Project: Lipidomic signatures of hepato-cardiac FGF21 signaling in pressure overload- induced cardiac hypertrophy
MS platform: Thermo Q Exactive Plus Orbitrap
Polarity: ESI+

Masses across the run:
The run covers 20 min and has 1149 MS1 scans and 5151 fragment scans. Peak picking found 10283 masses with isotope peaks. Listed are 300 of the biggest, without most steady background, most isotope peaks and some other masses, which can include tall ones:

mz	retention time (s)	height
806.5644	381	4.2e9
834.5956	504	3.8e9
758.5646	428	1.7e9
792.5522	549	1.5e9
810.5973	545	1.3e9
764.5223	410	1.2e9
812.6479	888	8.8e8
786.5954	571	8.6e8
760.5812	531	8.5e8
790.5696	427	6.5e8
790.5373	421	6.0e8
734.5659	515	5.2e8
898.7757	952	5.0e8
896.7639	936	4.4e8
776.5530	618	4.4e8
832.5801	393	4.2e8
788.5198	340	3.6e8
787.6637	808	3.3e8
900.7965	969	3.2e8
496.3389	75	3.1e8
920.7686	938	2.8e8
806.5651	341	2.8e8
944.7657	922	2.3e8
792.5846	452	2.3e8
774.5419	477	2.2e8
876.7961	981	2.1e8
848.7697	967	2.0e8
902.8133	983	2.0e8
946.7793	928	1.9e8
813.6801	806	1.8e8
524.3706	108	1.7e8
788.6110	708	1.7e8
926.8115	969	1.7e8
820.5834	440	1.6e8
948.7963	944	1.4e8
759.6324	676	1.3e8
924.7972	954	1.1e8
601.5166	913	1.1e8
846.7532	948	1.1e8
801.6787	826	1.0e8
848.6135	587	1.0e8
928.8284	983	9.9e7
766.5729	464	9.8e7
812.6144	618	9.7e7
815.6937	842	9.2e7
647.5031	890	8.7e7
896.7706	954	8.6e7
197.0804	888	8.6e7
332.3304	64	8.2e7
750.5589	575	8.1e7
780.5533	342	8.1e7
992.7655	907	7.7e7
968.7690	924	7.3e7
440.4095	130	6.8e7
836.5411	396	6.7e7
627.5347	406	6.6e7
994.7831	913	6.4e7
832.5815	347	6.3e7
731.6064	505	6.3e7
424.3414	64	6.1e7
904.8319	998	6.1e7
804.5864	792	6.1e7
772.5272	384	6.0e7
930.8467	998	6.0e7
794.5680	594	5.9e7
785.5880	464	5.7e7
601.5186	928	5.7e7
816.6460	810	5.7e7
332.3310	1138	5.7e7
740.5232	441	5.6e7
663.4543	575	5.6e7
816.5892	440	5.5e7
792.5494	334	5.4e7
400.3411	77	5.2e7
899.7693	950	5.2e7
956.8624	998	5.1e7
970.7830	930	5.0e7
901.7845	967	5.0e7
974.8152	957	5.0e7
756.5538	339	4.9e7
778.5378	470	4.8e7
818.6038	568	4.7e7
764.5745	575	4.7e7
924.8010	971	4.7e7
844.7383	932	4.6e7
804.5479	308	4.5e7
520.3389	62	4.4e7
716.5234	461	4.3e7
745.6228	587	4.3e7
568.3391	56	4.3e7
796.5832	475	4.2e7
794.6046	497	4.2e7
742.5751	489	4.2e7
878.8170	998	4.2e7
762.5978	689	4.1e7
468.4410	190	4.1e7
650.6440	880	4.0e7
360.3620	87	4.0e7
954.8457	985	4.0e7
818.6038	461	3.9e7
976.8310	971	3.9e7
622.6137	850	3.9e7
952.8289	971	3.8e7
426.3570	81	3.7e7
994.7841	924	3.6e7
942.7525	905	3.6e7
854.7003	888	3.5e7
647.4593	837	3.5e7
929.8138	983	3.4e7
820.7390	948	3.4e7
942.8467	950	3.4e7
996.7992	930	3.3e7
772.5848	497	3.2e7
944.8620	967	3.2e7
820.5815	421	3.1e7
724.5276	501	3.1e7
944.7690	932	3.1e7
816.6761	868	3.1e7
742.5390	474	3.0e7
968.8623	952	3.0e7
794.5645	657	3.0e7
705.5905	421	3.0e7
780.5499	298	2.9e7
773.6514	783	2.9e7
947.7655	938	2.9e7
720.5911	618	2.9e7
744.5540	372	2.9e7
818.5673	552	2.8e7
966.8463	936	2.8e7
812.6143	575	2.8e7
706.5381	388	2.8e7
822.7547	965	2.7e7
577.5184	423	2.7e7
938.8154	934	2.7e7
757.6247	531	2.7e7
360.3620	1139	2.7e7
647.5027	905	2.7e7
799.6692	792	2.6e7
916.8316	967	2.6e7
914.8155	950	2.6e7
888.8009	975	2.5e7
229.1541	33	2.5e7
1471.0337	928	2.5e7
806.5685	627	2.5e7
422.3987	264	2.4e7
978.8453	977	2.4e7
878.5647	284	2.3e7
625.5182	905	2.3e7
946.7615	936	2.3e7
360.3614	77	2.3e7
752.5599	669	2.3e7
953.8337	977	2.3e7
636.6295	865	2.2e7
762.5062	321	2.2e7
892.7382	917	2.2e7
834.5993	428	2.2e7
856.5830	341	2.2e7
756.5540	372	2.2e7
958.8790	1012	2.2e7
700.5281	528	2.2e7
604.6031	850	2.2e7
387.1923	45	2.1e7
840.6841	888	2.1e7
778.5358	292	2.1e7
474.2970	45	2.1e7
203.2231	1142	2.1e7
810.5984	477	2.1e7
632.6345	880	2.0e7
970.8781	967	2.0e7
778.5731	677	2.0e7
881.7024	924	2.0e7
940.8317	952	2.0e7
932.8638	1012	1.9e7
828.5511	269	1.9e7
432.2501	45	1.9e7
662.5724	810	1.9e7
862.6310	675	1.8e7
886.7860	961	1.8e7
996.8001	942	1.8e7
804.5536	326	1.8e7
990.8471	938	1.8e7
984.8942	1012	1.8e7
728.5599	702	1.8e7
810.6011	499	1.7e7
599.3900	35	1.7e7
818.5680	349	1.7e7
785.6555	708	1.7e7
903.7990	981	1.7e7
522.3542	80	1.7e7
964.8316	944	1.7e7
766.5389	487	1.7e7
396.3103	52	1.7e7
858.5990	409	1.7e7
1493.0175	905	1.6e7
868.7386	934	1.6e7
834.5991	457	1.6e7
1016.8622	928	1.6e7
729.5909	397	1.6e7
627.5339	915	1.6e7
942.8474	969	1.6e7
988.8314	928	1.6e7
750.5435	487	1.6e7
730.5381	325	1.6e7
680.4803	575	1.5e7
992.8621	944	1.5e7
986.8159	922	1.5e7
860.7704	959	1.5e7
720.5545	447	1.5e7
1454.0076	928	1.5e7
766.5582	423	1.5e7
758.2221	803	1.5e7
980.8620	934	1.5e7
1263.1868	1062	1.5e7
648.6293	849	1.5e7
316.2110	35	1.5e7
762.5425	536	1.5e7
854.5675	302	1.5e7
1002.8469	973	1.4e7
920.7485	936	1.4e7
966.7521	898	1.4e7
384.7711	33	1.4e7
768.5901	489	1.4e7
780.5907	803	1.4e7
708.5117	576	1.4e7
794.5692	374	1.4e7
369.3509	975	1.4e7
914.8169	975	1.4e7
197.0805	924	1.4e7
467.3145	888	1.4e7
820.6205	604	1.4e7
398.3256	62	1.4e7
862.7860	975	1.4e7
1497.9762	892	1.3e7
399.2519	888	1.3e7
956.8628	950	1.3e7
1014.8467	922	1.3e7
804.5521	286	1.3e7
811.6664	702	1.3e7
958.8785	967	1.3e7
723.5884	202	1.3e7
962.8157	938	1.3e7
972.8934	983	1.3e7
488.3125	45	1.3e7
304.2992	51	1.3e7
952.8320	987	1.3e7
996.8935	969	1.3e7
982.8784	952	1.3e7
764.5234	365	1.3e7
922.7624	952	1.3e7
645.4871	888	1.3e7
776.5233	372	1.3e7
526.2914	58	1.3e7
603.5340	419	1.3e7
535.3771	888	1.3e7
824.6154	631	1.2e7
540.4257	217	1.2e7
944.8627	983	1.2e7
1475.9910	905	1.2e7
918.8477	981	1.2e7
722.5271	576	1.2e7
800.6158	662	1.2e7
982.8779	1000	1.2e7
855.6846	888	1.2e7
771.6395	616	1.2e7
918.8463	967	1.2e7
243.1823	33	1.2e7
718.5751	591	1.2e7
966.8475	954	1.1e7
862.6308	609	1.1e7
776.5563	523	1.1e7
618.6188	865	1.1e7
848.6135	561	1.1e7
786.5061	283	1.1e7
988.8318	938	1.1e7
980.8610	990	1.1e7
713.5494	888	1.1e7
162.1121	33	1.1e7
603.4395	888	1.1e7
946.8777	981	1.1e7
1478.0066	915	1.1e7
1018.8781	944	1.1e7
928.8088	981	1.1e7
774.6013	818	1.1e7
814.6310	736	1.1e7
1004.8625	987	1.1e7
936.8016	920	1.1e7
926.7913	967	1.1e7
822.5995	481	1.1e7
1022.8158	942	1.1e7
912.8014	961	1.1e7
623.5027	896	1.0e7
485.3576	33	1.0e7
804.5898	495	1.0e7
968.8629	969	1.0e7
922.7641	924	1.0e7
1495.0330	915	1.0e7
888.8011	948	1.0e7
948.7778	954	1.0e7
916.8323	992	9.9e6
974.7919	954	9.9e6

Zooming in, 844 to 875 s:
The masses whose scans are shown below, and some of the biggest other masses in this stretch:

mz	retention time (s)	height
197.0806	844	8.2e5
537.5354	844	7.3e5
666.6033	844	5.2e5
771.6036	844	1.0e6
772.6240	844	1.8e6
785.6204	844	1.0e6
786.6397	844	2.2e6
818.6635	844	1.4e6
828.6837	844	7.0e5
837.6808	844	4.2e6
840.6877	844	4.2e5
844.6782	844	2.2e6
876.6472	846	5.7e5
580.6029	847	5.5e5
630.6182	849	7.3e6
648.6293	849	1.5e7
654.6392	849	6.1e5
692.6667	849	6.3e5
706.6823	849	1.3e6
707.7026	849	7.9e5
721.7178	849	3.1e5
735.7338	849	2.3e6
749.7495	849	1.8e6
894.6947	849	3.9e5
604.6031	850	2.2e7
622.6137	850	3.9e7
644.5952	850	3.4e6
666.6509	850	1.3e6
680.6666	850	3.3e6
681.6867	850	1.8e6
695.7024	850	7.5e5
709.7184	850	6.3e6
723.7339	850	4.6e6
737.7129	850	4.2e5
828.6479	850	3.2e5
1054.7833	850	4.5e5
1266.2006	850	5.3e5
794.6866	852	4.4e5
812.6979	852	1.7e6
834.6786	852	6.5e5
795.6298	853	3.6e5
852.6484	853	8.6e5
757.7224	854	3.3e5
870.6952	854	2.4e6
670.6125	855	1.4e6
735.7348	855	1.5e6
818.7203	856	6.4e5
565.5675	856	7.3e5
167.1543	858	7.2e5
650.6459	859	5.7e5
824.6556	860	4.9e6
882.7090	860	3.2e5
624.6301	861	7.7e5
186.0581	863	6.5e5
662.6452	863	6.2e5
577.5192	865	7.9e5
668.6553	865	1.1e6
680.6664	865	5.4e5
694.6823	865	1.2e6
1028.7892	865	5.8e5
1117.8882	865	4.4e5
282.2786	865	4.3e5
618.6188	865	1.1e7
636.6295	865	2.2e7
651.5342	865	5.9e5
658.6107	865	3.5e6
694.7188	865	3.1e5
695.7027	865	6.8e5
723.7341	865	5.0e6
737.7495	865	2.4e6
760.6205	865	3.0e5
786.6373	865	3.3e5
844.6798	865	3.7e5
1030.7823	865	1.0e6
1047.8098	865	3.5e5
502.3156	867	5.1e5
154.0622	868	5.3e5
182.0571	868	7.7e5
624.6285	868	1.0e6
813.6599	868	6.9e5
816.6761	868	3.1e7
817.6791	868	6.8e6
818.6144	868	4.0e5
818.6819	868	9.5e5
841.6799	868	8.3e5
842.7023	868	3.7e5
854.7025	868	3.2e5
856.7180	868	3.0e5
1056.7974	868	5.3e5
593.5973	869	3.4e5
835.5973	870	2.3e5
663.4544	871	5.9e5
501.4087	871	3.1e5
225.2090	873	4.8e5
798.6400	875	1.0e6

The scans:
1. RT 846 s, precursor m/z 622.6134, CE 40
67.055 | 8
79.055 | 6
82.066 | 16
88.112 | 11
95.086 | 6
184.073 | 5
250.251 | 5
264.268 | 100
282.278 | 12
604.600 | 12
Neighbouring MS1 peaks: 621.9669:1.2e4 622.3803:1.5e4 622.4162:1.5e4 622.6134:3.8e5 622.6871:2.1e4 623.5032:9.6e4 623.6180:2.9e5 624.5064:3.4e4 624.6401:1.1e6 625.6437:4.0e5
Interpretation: Lipid: Cer 18:1;O2/22:0 (C40H79NO3, [M+H]+).
Peaks:
m/z 264.268 C18H34N+
m/z 95.086 C7H11+
m/z 88.112 C5H14N+
m/z 82.066 C5H8N+
m/z 79.055 C6H7+
m/z 67.055 C5H7+

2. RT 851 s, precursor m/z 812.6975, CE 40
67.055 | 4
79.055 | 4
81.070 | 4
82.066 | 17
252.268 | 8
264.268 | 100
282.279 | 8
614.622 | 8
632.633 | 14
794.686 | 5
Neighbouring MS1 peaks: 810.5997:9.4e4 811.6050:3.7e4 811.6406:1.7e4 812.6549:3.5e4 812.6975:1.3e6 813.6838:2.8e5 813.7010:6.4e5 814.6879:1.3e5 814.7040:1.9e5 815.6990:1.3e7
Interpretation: The fragments point to hexosylceramide: HexCer 18:1;O2/24:0, C48H93NO8, [M+H]+.
Peaks:
m/z 794.686 C48H92NO7+ (loss of H2O)
m/z 632.633 C42H82NO2+
m/z 614.622 C42H80NO+
m/z 282.279 C18H36NO+
m/z 264.268 C18H34N+
m/z 252.268 C17H34N+
m/z 82.066 C5H8N+
m/z 81.070 C6H9+
m/z 67.055 C5H7+

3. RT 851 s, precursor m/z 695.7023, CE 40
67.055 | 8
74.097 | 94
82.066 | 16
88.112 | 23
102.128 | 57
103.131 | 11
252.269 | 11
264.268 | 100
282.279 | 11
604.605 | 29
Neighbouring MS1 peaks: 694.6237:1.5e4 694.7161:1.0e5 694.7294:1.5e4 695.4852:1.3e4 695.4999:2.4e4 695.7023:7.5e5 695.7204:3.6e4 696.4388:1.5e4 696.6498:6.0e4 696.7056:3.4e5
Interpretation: Candidate ion formulas, none certain: C44H91N2O3+ 0.57. The first would be C44H90N2O3 as [M+H]+. Under C44H91N2O3+: peaks explained: 282.279 C18H36NO+, 264.268 C18H34N+, 252.269 C17H34N+, 102.128 C6H16N+, 88.112 C5H14N+, 82.066 C5H8N+, 74.097 C4H12N+, 67.055 C5H7+. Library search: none.

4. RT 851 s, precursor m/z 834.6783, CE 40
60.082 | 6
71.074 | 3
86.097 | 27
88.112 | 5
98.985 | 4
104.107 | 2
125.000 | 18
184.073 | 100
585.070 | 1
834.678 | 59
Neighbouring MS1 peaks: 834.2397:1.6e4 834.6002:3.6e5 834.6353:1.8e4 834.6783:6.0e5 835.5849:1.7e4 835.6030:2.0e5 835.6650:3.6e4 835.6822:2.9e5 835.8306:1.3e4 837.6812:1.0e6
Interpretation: Comes out with scan 2, and the two masses fit one molecule, C48H93NO8, as [M+H]+ there and [M+Na]+ here. Without that clue: Small ions: 86.097 C5H12N+, 60.082 C3H10N+. No confident formula. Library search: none.

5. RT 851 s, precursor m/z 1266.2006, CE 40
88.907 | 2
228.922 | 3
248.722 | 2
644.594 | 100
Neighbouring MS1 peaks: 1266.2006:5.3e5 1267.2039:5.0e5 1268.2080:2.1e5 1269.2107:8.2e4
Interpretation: Elutes with scan 1, and together they fit one molecule, C40H79NO3, as [M+H]+ there and [2M+Na]+ here. That would make the ion C80H158N2NaO6+.

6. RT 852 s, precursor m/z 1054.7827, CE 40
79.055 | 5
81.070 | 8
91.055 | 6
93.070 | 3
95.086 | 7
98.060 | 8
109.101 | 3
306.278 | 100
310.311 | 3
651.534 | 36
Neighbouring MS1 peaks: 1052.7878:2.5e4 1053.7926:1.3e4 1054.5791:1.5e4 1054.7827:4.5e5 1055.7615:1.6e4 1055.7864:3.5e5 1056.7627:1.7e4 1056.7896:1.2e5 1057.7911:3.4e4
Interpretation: Small ions: 95.086 C7H11+, 91.055 C7H7+, 81.070 C6H9+, 79.055 C6H7+. No confident formula. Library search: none.

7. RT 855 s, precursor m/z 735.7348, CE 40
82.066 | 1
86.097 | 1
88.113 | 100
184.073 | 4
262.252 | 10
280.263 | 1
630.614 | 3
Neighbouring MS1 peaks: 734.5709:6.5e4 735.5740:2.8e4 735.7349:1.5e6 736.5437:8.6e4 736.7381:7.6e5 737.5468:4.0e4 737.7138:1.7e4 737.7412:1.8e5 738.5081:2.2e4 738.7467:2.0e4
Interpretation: Small ions: 88.113 C5H14N+. Candidate ion formulas, none certain: C47H95N2O3+ 0.38. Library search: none.

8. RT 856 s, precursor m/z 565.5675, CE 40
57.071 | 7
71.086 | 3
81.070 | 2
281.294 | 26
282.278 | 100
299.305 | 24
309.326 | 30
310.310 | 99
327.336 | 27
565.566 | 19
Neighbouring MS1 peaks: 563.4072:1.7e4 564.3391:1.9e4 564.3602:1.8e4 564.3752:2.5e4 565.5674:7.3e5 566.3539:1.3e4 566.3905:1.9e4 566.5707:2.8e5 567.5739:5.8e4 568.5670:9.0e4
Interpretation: [M+H]+ of C36H72N2O2; probably N-[2-(hexadecanoylamino)ethyl]octadecanamide, CCCCCCCCCCCCCCCCCC(=O)NCCNC(=O)CCCCCCCCCCCCCCC or a near isomer. (p = 0.73).
Peaks:
m/z 565.566 C36H73N2O2+ precursor
m/z 327.336 C20H43N2O+
m/z 310.310 C20H40NO+
m/z 309.326 C20H41N2+
m/z 282.278 C18H36NO+
m/z 57.071 C4H9+

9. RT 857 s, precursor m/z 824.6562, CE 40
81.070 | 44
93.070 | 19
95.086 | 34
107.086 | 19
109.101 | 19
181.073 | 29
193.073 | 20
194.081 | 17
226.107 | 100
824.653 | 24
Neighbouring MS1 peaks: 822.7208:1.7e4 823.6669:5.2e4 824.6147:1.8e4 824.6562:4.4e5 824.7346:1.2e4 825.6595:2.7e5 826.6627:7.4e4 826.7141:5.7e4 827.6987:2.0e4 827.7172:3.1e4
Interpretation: Small ions: 109.101 C8H13+, 107.086 C8H11+, 95.086 C7H11+, 93.070 C7H9+, 81.070 C6H9+. No confident formula. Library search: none.

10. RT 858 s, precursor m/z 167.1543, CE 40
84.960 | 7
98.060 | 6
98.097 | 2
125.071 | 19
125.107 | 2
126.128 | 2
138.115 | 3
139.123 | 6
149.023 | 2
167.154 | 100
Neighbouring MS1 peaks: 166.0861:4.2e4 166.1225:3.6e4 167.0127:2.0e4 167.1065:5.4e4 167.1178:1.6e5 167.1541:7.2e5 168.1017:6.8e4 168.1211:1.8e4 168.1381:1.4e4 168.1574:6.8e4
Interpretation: Best ion formula, uncertain: C10H19N2+.

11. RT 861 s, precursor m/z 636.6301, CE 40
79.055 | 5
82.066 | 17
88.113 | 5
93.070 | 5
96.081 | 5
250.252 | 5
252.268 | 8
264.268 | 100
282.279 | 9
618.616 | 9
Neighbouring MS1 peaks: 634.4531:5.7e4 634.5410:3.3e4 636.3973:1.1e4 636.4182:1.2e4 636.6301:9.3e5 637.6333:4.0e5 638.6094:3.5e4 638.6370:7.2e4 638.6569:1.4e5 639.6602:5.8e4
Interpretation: Lipid: Cer 18:1;O2/23:0 (C41H81NO3, [M+H]+).
Peaks:
m/z 282.279 C18H36NO+
m/z 264.268 C18H34N+
m/z 252.268 C17H34N+
m/z 96.081 C6H10N+
m/z 93.070 C7H9+
m/z 88.113 C5H14N+
m/z 82.066 C5H8N+
m/z 79.055 C6H7+

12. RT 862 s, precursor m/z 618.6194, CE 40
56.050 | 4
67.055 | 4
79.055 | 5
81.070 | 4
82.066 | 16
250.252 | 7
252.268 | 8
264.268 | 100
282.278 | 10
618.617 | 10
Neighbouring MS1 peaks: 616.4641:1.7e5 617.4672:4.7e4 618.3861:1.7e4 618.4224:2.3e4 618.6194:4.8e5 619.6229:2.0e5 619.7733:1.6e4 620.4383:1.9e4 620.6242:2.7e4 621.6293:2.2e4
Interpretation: Comes out with scan 11, and the two masses fit one molecule, C41H81NO3, as [M+H]+ there and [M+H-H2O]+ here. Lipid: Cer 18:1;O2/23:0 (C41H81NO3, [M+H-H2O]+).
Peaks:
m/z 618.617 C41H80NO2+ precursor
m/z 264.268 C18H34N+
m/z 252.268 C17H34N+
m/z 82.066 C5H8N+
m/z 81.070 C6H9+
m/z 79.055 C6H7+
m/z 67.055 C5H7+
m/z 56.050 C3H6N+

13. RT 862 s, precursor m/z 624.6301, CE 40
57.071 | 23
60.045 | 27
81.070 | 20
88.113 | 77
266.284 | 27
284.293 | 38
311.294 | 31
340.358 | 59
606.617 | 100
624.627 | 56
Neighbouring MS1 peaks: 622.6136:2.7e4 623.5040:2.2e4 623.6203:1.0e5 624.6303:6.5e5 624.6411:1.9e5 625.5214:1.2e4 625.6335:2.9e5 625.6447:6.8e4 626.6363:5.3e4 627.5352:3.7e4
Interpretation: Probably Cer 40:0;O2, C40H81NO3, as [M+H]+. A better scan would help confirm this. (p = 0.85).
Peaks:
m/z 624.627 C40H82NO3+ precursor
m/z 606.617 C40H80NO2+ (loss of H2O)
m/z 340.358 C22H46NO+
m/z 311.294 C20H39O2+
m/z 266.284 C18H36N+
m/z 88.113 C5H14N+
m/z 81.070 C6H9+
m/z 60.045 C2H6NO+
m/z 57.071 C4H9+

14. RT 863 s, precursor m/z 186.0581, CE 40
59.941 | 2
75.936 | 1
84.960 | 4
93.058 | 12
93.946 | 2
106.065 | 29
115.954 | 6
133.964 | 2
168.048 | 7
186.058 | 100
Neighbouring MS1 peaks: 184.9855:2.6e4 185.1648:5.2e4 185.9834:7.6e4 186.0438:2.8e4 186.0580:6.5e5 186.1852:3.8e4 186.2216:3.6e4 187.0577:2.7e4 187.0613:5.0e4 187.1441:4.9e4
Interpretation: Best ion formula, uncertain: C8H12NO2S+. The call may need more than this one scan. (p = 0.60).
Peaks:
m/z 186.058 C8H12NO2S+ precursor
m/z 168.048 C8H10NOS+ (loss of H2O)
m/z 106.065 C7H8N+ (loss of CH4O2S)
m/z 93.058 C6H7N+•

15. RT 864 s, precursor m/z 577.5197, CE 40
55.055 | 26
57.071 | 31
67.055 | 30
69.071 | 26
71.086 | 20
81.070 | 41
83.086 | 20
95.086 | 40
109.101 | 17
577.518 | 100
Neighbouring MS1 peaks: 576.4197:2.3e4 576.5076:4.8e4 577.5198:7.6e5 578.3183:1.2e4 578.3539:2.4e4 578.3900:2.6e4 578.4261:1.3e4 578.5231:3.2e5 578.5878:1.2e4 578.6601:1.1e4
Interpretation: Ion formula C37H69O4+; adduct and structure open. (p = 1.00). Likely class: Glycerolipids.
Peaks:
m/z 577.518 C37H69O4+ precursor
m/z 109.101 C8H13+
m/z 95.086 C7H11+
m/z 83.086 C6H11+
m/z 81.070 C6H9+
m/z 71.086 C5H11+
m/z 69.071 C5H9+
m/z 67.055 C5H7+
m/z 57.071 C4H9+
m/z 55.055 C4H7+

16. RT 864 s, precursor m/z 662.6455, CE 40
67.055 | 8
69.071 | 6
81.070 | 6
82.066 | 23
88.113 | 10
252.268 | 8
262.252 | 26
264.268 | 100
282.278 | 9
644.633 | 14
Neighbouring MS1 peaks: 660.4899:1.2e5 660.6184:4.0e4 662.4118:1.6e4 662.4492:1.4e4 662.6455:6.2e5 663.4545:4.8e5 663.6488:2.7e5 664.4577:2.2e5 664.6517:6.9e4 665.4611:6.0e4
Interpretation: Level 3: Cer 18:1;O2/25:1 | C43H83NO3 | [M+H]+.
Peaks:
m/z 644.633 C43H82NO2+ (loss of H2O)
m/z 282.278 C18H36NO+
m/z 264.268 C18H34N+
m/z 262.252 C18H32N+
m/z 252.268 C17H34N+
m/z 88.113 C5H14N+
m/z 82.066 C5H8N+
m/z 81.070 C6H9+
m/z 69.071 C5H9+
m/z 67.055 C5H7+

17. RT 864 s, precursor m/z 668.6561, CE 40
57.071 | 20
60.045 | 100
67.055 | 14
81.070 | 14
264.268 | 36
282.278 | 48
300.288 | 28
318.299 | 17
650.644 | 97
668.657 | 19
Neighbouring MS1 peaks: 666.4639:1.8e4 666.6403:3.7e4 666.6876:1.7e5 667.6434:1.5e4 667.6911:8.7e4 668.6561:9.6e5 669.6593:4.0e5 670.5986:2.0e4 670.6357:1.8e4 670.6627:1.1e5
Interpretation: Likely formula C42H85NO4 ([M+H]+, ion C42H86NO4+). (p = 0.99).
Peaks:
m/z 668.657 C42H86NO4+ precursor
m/z 650.644 C42H84NO3+ (loss of H2O)
m/z 282.278 C18H36NO+
m/z 264.268 C18H34N+
m/z 81.070 C6H9+
m/z 67.055 C5H7+
m/z 60.045 C2H6NO+
m/z 57.071 C4H9+

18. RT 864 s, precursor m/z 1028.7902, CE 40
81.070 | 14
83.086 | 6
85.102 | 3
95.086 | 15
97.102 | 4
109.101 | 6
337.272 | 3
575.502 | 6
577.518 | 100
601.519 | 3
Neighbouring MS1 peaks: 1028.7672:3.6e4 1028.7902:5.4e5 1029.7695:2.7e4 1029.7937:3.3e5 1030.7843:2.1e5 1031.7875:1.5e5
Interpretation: Small ions: 109.101 C8H13+, 95.086 C7H11+, 83.086 C6H11+, 81.070 C6H9+. No confident formula. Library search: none.

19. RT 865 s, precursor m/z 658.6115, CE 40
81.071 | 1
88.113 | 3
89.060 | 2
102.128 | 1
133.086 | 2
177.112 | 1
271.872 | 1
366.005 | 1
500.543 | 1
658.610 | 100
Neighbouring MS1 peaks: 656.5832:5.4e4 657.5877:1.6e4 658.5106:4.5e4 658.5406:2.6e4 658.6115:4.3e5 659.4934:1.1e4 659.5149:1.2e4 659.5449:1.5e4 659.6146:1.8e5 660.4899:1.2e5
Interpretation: Appears at about the same time as scan 11, and the two masses fit one molecule, C41H81NO3, as [M+H]+ there and [M+Na]+ here. A weak lead: Cer 41:1;O2, C41H81NO3, [M+Na]+. This ion alone may not settle the call. (p = 0.58).
Peaks:
m/z 658.610 C41H81NNaO3+ precursor
m/z 102.128 C6H16N+
m/z 88.113 C5H14N+
m/z 81.071 C6H9+

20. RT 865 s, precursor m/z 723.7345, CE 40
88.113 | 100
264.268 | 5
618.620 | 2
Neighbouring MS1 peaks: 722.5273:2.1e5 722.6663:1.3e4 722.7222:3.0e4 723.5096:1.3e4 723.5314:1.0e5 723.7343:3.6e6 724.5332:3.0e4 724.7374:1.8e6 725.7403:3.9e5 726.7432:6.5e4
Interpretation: A weak lead: Cer 46:1;O2, C46H91NO3, [M+NH4]+. A better scan would help confirm this. (p = 0.65).
Peaks:
m/z 264.268 C18H34N+
m/z 88.113 C5H14N+

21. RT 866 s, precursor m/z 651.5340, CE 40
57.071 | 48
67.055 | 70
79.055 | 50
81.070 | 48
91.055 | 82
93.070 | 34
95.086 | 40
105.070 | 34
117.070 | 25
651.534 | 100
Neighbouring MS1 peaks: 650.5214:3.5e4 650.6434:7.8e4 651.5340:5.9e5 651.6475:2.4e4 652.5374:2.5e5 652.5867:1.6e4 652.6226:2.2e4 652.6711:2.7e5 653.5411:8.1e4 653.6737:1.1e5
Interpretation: Best ion formula, uncertain: C43H71O4+.
Peaks:
m/z 651.534 C43H71O4+ precursor
m/z 117.070 C9H9+
m/z 105.070 C8H9+
m/z 95.086 C7H11+
m/z 93.070 C7H9+
m/z 91.055 C7H7+
m/z 81.070 C6H9+
m/z 79.055 C6H7+
m/z 67.055 C5H7+
m/z 57.071 C4H9+

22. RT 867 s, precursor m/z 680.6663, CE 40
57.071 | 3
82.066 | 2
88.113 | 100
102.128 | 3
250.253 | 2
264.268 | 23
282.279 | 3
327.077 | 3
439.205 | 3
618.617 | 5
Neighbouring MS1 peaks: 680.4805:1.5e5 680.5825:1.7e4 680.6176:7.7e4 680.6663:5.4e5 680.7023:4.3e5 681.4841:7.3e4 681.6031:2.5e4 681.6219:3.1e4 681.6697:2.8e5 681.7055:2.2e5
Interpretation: Small ions: 88.113 C5H14N+. Candidate ion formulas, none certain: C42H86N3O3+ 0.49; C47H86NO+ 0.24. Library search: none. The spectrum may be mixed.

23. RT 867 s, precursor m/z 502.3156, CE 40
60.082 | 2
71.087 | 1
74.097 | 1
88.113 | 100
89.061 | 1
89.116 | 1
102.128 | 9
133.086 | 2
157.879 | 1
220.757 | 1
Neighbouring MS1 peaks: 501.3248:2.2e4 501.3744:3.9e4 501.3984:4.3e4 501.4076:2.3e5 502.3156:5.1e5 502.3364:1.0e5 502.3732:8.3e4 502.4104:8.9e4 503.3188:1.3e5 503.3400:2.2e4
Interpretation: Best ion formula, uncertain: C29H44NO6+. The call may need more than this one scan. (p = 0.75)

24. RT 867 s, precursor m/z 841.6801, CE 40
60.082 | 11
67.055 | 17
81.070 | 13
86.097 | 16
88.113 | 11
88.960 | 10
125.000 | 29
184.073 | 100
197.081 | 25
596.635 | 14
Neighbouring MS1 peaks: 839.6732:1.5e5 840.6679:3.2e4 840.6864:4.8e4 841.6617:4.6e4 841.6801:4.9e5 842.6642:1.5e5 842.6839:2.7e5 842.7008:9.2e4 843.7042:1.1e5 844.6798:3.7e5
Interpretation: Small ions: 88.113 C5H14N+, 86.097 C5H12N+, 81.070 C6H9+, 67.055 C5H7+, 60.082 C3H10N+. No confident formula. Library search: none.

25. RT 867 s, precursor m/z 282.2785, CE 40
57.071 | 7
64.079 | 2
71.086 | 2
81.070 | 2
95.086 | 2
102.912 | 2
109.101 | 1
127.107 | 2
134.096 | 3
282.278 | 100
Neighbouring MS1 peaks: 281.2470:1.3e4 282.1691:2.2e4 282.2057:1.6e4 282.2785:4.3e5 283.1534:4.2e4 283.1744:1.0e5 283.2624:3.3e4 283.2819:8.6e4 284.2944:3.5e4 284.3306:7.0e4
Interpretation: Elutes with scan 17, whose fragments include this mass, so it may be a piece formed before the scan. Going by this scan only: Ion formula C18H36NO+; adduct and structure open.

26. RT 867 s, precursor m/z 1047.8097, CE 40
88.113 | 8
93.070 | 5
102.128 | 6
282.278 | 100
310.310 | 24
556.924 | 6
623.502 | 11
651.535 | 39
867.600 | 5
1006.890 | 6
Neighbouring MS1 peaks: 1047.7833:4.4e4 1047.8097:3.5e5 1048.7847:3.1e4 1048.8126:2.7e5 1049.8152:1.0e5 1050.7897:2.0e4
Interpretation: Small ions: 102.128 C6H16N+, 93.070 C7H9+, 88.113 C5H14N+. No confident formula. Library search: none.

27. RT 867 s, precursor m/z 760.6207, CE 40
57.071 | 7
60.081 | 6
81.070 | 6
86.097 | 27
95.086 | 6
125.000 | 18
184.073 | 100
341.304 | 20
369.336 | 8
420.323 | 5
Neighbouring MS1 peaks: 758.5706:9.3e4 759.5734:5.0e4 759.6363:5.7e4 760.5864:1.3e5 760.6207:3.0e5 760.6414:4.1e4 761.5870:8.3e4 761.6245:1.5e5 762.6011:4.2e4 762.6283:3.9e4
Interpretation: [M+H]+ of PC O-35:1, C43H86NO7P (rule-based lipid annotation).
Peaks:
m/z 420.323 C22H47NO4P+
m/z 369.336 C23H45O3+
m/z 184.073 C5H15NO4P+
m/z 125.000 C2H6O4P+
m/z 95.086 C7H11+
m/z 86.097 C5H12N+
m/z 81.070 C6H9+
m/z 60.081 C3H10N+
m/z 57.071 C4H9+

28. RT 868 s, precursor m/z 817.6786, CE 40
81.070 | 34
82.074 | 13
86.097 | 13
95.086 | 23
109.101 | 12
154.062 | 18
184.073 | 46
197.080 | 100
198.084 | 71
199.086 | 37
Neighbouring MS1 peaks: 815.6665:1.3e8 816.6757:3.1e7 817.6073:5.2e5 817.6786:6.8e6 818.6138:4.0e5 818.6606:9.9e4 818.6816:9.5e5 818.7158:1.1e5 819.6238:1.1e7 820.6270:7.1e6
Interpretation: Small ions: 109.101 C8H13+, 95.086 C7H11+, 86.097 C5H12N+, 81.070 C6H9+. No confident formula. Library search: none.

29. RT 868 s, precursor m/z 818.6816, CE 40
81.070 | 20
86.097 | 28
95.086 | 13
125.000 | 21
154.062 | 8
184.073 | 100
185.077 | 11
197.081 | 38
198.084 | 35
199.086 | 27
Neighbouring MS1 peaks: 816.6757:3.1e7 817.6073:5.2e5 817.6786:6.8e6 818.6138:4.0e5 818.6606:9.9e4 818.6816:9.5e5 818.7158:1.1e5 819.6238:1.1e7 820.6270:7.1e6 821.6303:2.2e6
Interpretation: Small ions: 95.086 C7H11+, 86.097 C5H12N+, 81.070 C6H9+. No confident formula. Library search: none.

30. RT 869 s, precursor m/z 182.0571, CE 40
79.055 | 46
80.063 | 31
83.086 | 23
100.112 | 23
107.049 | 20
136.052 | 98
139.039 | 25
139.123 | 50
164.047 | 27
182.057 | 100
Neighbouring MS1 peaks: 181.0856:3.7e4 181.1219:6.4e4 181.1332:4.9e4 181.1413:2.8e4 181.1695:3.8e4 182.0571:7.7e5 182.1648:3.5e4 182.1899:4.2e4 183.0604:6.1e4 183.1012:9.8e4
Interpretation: Likely formula C7H7N3O3 ([M+H]+, ion C7H8N3O3+). (p = 0.82).
Peaks:
m/z 182.057 C7H8N3O3+ precursor
m/z 164.047 C7H6N3O2+ (loss of H2O)
m/z 136.052 C6H6N3O+ (loss of CH2O2)
m/z 79.055 C6H7+

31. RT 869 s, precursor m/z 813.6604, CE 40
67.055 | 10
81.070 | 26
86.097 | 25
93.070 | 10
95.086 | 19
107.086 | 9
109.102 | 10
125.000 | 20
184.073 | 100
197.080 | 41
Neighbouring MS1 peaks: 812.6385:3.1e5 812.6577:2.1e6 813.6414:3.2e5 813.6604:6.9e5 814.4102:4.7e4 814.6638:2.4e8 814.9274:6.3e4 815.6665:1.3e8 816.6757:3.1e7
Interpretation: Small ions: 109.102 C8H13+, 107.086 C8H11+, 95.086 C7H11+, 93.070 C7H9+, 86.097 C5H12N+, 81.070 C6H9+, 67.055 C5H7+. No confident formula. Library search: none.

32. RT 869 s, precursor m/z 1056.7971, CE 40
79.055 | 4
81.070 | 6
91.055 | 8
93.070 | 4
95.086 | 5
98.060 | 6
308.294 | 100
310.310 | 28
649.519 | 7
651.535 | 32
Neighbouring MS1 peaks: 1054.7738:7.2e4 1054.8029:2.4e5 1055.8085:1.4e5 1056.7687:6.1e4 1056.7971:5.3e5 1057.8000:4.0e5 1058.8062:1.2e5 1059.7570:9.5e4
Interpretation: Small ions: 91.055 C7H7+, 81.070 C6H9+. No confident formula. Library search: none.

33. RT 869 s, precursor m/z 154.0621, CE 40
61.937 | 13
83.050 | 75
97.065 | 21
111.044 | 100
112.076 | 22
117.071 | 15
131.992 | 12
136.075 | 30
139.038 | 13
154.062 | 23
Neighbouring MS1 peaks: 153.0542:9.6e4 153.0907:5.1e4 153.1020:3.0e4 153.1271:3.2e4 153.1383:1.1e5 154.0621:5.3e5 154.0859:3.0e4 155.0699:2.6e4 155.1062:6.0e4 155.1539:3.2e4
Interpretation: Small ions: 117.071 C9H9+, 83.050 C5H7O+. No confident formula. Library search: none.

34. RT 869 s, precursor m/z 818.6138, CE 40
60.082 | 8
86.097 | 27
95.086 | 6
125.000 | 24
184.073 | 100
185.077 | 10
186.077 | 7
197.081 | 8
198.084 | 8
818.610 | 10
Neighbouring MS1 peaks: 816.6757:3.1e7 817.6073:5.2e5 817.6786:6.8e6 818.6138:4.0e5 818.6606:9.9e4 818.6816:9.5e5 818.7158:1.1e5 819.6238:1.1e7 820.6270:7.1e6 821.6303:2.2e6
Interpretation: Small ions: 95.086 C7H11+, 86.097 C5H12N+, 60.082 C3H10N+. No confident formula. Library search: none. The spectrum may be mixed.

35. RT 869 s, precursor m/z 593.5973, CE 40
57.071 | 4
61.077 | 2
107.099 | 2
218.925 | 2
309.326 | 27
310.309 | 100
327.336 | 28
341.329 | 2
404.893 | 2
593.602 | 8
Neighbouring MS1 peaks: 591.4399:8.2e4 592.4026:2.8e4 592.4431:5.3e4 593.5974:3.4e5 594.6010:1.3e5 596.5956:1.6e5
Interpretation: Best ion formula, uncertain: C38H77N2O2+. The call may need more than this one scan.

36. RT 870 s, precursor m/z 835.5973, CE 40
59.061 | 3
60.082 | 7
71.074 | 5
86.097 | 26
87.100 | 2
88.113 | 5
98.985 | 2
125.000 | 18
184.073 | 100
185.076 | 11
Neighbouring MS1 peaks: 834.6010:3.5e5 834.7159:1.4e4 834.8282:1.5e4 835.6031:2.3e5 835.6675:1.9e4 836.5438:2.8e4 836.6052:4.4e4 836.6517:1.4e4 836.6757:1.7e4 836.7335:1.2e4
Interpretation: A weak lead: PC 40:6, C48H84NO8P, [M+H]+. The selected precursor is its M+1 isotope peak. (p = 0.66)

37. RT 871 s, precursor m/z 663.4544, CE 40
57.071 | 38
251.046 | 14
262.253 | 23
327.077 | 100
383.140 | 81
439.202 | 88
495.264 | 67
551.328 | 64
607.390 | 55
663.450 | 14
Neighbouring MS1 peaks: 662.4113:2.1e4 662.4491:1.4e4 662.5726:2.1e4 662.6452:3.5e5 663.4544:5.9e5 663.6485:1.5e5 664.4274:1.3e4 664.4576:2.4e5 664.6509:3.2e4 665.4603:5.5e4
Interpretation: Small ions: 57.071 C4H9+. No confident formula. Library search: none.

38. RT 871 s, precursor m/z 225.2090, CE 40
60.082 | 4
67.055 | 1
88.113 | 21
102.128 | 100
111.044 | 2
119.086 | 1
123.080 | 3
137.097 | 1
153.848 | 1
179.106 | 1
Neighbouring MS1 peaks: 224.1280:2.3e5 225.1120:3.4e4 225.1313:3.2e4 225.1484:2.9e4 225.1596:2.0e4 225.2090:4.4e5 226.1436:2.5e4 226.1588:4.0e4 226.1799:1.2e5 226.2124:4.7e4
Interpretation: Small ions: 102.128 C6H16N+, 88.113 C5H14N+. No confident formula. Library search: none.

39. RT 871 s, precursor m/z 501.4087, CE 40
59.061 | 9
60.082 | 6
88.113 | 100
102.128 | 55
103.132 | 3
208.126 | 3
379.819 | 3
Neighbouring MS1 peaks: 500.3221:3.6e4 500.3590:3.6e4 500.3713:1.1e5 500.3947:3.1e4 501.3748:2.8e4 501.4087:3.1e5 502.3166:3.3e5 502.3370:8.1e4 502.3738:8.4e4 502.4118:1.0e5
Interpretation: Best ion formula, uncertain: C24H57N2O8+. This ion alone may not settle the call. (p = 0.50).
Peaks:
m/z 102.128 C6H16N+
m/z 88.113 C5H14N+
m/z 60.082 C3H10N+
m/z 59.061 C2H7N2+

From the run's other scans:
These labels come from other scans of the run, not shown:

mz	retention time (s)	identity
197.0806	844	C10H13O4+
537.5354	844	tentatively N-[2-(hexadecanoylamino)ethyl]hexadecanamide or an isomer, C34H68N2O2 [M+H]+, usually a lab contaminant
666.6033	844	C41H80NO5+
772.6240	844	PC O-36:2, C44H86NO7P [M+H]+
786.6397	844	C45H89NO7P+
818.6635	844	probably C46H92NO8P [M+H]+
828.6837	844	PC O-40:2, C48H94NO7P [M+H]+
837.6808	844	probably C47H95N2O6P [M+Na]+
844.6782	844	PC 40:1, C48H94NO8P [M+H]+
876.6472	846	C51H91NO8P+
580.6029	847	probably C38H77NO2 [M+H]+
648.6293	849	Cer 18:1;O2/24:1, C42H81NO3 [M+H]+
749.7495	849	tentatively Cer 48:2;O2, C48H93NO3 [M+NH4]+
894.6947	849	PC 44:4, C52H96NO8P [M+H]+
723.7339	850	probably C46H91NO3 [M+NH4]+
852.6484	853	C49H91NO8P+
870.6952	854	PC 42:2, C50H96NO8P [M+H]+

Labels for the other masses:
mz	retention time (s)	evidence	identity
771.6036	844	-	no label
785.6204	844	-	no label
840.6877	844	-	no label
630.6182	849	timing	probably [M+H-H2O]+ of the molecule that gives 648.6293 (Cer 18:1;O2/24:1)
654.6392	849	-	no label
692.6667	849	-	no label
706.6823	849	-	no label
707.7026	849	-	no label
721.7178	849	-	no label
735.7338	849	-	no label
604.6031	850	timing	probably [M+H-H2O]+ of the molecule that gives 622.6137 (Cer 18:1;O2/22:0)
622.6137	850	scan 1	Cer 18:1;O2/22:0, C40H79NO3 [M+H]+
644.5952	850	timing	probably [M+Na]+ of the molecule that gives 622.6137 (Cer 18:1;O2/22:0)
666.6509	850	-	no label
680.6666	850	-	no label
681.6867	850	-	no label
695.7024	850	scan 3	no label
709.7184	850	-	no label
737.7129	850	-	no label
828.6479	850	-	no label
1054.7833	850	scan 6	no label
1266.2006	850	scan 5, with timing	probably [2M+Na]+ of the molecule that gives 622.6137 (Cer 18:1;O2/22:0)
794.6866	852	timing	probably [M+H-H2O]+ of the molecule that gives 812.6979 (HexCer 18:1;O2/24:0)
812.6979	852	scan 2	HexCer 18:1;O2/24:0, C48H93NO8 [M+H]+
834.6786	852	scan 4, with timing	probably [M+Na]+ of the molecule that gives 812.6979 (HexCer 18:1;O2/24:0)
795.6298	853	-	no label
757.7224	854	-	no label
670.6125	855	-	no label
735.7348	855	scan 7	no label
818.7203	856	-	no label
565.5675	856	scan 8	likely N-[2-(hexadecanoylamino)ethyl]octadecanamide or an isomer, C36H72N2O2 [M+H]+, usually a lab contaminant
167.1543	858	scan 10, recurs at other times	tentatively C10H19N2+ (perhaps background, or a peak's tail)
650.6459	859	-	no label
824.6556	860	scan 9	no label
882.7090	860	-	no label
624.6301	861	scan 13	likely Cer 40:0;O2, C40H81NO3 [M+H]+
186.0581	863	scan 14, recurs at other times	tentatively C8H12NO2S+ (perhaps background, or a peak's tail)
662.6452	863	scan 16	Cer 18:1;O2/25:1, C43H83NO3 [M+H]+
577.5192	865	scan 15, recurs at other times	C37H69O4+ (perhaps background, or a peak's tail)
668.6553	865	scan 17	probably C42H85NO4 [M+H]+
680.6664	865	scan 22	no label
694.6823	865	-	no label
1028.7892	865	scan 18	no label
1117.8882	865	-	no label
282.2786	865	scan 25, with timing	C18H36NO+, probably an in-source fragment of the molecule that gives 668.6553 (C42H85NO4)
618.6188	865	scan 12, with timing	probably [M+H-H2O]+ of the molecule that gives 636.6295 (Cer 18:1;O2/23:0)
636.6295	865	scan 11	Cer 18:1;O2/23:0, C41H81NO3 [M+H]+
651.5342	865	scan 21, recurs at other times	tentatively C43H71O4+ (perhaps background, or a peak's tail)
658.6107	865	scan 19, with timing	probably [M+Na]+ of the molecule that gives 636.6295 (Cer 18:1;O2/23:0)
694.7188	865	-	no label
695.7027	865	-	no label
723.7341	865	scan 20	tentatively Cer 46:1;O2, C46H91NO3 [M+NH4]+
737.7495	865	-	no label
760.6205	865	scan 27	PC O-35:1, C43H86NO7P [M+H]+
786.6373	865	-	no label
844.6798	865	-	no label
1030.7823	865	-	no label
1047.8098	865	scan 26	no label
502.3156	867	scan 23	tentatively C29H44NO6+
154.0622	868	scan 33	no label
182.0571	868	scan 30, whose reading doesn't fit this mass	no label
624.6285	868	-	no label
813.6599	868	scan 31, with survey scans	probably an isotope peak of 812.6573
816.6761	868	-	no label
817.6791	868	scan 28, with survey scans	probably an isotope peak of 816.6761
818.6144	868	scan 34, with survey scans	probably an isotope peak of 817.6088
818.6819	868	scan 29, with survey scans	probably an isotope peak of 816.6761
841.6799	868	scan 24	no label
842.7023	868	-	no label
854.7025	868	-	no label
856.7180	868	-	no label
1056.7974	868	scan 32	no label
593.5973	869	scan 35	tentatively C38H77N2O2+
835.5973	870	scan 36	perhaps an isotope peak of C48H85NO8P+
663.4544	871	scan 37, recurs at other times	no label (perhaps background, or a peak's tail)
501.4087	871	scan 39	tentatively C24H57N2O8+
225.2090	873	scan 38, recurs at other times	no label (perhaps background, or a peak's tail)
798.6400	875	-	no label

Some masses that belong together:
- At 849 s, 2 masses probably come from one molecule, Cer 18:1;O2/24:1 (C42H81NO3): 648.6293 [M+H]+ and 630.6182 [M+H-H2O]+.
- At 850 s, 4 masses probably come from one molecule, Cer 18:1;O2/22:0 (C40H79NO3): 622.6137 [M+H]+, 644.5952 [M+Na]+, 604.6031 [M+H-H2O]+ and 1266.2006 [2M+Na]+.
- At 852 s, 3 masses probably come from one molecule, HexCer 18:1;O2/24:0 (C48H93NO8): 812.6979 [M+H]+, 834.6786 [M+Na]+ and 794.6866 [M+H-H2O]+.
- At 865 s, 2 masses probably come from one molecule, C42H85NO4: 668.6553 [M+H]+ and 282.2786 fragment.
- At 865 s, 3 masses probably come from one molecule, Cer 18:1;O2/23:0 (C41H81NO3): 636.6295 [M+H]+, 658.6107 [M+Na]+ and 618.6188 [M+H-H2O]+.